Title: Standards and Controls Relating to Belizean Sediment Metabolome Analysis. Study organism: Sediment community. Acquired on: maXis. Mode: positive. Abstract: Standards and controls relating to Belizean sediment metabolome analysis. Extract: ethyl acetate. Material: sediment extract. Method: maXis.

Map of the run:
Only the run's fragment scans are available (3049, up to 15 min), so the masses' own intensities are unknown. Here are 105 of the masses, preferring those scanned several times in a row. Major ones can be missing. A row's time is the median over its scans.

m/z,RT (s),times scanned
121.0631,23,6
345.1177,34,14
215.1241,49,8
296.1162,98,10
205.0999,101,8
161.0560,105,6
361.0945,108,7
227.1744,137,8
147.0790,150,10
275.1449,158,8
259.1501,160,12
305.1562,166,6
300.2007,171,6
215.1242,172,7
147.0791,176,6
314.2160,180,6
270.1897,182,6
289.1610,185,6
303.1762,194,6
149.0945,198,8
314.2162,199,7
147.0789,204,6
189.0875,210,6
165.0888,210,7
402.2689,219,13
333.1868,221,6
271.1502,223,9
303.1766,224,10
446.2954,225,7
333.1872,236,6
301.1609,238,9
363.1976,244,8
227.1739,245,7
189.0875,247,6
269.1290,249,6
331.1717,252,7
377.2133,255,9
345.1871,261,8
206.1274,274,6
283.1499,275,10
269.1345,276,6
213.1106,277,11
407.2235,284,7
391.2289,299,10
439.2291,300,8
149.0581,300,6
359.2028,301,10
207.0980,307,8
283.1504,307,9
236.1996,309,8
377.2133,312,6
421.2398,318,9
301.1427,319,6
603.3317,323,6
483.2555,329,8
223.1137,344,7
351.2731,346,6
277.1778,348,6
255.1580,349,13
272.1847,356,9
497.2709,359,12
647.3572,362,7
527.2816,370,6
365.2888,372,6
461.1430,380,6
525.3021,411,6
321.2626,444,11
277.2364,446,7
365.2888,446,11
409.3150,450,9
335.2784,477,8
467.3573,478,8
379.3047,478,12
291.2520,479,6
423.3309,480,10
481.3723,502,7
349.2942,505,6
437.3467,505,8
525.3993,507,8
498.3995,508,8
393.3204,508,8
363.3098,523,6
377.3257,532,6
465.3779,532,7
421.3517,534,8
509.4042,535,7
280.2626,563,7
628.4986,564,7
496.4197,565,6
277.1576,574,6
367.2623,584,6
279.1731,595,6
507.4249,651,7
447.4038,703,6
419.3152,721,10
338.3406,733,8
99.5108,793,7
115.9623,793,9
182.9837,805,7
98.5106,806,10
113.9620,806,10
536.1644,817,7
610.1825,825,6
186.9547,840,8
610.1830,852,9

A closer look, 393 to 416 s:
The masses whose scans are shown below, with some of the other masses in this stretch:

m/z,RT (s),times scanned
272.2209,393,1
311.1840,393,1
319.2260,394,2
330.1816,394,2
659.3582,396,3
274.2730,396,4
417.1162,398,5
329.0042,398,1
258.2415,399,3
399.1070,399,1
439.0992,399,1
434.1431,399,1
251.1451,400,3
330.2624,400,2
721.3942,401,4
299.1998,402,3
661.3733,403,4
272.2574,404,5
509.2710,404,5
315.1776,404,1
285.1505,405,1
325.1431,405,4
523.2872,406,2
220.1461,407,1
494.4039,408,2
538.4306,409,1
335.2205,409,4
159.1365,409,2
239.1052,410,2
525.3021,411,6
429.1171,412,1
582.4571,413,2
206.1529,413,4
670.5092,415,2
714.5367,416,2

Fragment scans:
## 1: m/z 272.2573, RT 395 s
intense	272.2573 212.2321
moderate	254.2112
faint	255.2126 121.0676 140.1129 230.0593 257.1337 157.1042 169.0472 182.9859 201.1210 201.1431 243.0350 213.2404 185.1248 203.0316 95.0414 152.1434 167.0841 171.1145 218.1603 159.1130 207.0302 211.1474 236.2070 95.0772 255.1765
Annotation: Ion formula probably C16H34NO2+.

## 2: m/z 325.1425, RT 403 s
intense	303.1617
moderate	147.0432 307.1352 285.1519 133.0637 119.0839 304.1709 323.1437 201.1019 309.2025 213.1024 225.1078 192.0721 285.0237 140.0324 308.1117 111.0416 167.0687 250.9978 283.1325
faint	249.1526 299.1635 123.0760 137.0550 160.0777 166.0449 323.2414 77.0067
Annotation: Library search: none. No confident formula.

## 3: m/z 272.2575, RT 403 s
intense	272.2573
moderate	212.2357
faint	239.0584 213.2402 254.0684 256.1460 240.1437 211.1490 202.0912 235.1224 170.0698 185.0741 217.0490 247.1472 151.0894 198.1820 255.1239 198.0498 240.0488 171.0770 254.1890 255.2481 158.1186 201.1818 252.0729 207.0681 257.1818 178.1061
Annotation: C16H34NO2+; most likely C16H33NO2 as [M+H]+. No structure assigned.
Peak assignments: 272.2573 C16H34NO2+ precursor; 212.2357 C14H30N+ (C2H4O2 lost)

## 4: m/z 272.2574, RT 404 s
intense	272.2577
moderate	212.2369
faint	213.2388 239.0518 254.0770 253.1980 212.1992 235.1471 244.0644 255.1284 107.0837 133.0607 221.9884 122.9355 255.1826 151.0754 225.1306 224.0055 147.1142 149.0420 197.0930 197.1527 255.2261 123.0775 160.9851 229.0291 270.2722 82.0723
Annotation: Composition C16H34NO2+; not identified further.

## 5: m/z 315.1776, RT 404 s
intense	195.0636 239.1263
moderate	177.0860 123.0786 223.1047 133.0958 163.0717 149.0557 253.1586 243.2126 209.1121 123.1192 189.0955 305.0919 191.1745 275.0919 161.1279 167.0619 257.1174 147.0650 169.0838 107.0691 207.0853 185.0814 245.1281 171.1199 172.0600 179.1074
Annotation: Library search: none. No confident formula. Low-mass fragments fit 133.0958 C5H13N2O2+, 107.0691 C4H11O3+.

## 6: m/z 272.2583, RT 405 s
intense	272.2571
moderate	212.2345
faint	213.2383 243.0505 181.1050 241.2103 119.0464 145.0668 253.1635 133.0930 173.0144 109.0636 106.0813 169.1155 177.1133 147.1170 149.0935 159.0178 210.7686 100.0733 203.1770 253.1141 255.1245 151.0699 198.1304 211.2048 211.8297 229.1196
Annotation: Ion formula probably C16H34NO2+.

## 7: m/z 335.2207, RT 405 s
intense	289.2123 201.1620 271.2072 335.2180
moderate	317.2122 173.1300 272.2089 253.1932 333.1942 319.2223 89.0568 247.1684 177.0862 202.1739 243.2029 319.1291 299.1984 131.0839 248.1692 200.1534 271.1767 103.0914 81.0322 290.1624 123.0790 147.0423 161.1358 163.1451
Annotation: C20H31O4+; most likely C20H30O4 as [M+H]+. No structure assigned.

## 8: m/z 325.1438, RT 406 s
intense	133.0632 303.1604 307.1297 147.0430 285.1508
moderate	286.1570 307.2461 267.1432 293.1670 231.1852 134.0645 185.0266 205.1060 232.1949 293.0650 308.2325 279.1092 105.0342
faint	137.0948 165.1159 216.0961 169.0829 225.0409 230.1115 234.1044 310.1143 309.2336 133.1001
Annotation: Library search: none. No confident formula. Low-mass fragments fit 133.1001 C10H13+.

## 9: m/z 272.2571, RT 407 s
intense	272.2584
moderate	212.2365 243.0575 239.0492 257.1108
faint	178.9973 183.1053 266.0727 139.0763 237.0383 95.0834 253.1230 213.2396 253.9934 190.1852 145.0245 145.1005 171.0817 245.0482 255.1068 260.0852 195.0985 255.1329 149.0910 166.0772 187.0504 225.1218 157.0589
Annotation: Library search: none. No confident formula.

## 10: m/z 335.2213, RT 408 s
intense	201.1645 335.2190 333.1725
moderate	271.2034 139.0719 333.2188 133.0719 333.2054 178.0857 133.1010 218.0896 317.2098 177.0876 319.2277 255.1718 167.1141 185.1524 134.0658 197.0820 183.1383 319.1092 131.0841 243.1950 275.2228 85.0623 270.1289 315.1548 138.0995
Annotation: Composition C20H31O4+; not identified further.

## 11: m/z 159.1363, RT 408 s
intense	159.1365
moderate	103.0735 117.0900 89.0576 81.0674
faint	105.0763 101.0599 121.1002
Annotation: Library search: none. No confident formula. Neutral losses: C3H6 to 117.0900, C4H8 to 103.0735. Low-mass fragments fit 117.0900 C6H13O2+.

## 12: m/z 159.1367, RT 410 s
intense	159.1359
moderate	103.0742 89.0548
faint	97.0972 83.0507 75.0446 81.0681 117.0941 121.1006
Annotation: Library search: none. No confident formula. Neutral losses: C4H8 to 103.0742.

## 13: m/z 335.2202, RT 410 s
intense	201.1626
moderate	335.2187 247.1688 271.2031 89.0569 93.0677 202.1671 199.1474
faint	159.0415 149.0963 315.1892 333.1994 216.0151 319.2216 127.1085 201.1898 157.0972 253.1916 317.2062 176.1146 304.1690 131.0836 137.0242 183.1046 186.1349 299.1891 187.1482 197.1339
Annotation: Composition C20H31O4+; not identified further.
Peak assignments: 335.2187 C20H31O4+ precursor; 271.2031 C19H27O+ (CH2O2 + H2O lost); 201.1626 C15H21+ (C5H10O4 lost); 199.1474 C15H19+ (C5H12O4 lost); 131.0836 C10H11+

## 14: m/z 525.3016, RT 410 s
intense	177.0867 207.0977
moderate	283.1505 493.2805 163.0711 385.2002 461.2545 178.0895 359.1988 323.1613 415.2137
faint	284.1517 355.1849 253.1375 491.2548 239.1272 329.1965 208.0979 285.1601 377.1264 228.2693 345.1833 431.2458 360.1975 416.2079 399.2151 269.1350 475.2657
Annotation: Ion formula probably C26H46NaO9+.
Peak assignments: 283.1505 C13H24NaO5+; 239.1272 C13H19O4+; 207.0977 C10H16NaO3+; 177.0867 C9H14NaO2+; 163.0711 C8H12NaO2+

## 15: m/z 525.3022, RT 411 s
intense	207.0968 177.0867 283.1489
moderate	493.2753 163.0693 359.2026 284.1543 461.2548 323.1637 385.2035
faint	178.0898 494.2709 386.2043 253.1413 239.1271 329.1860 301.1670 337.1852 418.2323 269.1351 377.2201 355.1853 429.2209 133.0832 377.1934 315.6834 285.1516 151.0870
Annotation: Ion formula probably C26H46NaO9+.
Peak assignments: 493.2753 C25H42NaO8+ (CH4O lost); 283.1489 C13H24NaO5+; 269.1351 C12H22NaO5+; 253.1413 C14H21O4+; 239.1271 C13H19O4+; 207.0968 C10H16NaO3+; 177.0867 C9H14NaO2+

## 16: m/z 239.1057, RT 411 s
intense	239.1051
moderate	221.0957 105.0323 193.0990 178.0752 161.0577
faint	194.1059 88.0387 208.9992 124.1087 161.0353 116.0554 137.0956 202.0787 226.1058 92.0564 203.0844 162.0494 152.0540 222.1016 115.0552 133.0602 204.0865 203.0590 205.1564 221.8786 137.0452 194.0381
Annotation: Composition C16H15O2+; not identified further.

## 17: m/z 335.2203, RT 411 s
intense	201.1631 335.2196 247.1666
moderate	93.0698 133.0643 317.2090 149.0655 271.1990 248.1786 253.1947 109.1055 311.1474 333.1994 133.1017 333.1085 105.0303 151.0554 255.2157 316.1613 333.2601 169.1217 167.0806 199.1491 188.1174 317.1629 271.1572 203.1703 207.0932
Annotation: Composition C20H31O4+; not identified further.

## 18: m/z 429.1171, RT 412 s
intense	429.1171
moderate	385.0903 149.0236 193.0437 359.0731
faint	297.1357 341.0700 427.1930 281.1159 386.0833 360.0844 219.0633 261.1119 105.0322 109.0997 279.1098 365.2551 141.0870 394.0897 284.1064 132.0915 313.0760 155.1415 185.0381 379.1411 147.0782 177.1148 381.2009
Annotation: Composition C22H21O9+; not identified further. This scan alone may not settle the call.

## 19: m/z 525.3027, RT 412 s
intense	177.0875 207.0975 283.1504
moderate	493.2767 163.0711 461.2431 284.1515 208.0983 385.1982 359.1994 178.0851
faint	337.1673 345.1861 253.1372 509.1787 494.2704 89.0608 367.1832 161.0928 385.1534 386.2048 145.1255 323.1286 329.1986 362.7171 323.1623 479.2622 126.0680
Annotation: Ion formula probably C26H46NaO9+.
Peak assignments: 345.1861 C15H30NaO7+ (C11H16O2 lost); 323.1286 C11H24NaO9+; 283.1504 C13H24NaO5+; 207.0975 C10H16NaO3+; 177.0875 C9H14NaO2+; 163.0711 C8H12NaO2+; 161.0928 C9H14NaO+

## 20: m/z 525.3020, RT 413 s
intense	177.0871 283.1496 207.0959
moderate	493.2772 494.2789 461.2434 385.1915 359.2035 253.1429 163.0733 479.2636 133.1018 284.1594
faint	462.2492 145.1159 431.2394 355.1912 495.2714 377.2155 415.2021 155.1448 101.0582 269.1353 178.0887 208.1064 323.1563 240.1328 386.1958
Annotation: Ion formula probably C26H46NaO9+.
Peak assignments: 377.2155 C18H33O8+ (C8H13NaO lost); 359.2035 C18H31O7+ (C8H15NaO2 lost); 284.1594 C15H24O5+•; 283.1496 C13H24NaO5+; 269.1353 C14H21O5+; 177.0871 C9H14NaO2+; 163.0733 C10H11O2+; 101.0582 C5H9O2+

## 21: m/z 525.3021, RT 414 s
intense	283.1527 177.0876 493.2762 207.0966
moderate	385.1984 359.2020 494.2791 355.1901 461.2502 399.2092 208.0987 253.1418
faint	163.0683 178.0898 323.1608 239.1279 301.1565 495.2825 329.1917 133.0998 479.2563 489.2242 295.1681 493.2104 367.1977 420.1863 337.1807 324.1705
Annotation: Ion formula probably C26H46NaO9+.

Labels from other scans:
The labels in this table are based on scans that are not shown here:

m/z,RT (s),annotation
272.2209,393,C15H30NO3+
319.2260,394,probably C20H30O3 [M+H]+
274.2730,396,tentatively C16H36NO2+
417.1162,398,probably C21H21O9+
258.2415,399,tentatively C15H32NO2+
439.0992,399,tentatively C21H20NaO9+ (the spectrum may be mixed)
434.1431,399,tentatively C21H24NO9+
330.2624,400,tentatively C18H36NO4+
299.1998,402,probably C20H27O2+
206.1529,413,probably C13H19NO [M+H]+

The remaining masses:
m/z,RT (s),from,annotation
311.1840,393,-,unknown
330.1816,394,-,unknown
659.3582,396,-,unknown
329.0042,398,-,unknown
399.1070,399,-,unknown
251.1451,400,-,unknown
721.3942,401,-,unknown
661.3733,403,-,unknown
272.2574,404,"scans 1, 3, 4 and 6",probably C16H33NO2 [M+H]+
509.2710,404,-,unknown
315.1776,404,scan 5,unknown
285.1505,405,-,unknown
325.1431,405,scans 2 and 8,unknown
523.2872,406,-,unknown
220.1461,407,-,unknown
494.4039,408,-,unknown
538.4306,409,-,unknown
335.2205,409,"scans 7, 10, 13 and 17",probably C20H30O4 [M+H]+
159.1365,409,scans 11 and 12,unknown
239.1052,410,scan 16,probably C16H15O2+
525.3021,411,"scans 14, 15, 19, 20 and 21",tentatively C26H46NaO9+
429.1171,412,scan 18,probably C22H21O9+
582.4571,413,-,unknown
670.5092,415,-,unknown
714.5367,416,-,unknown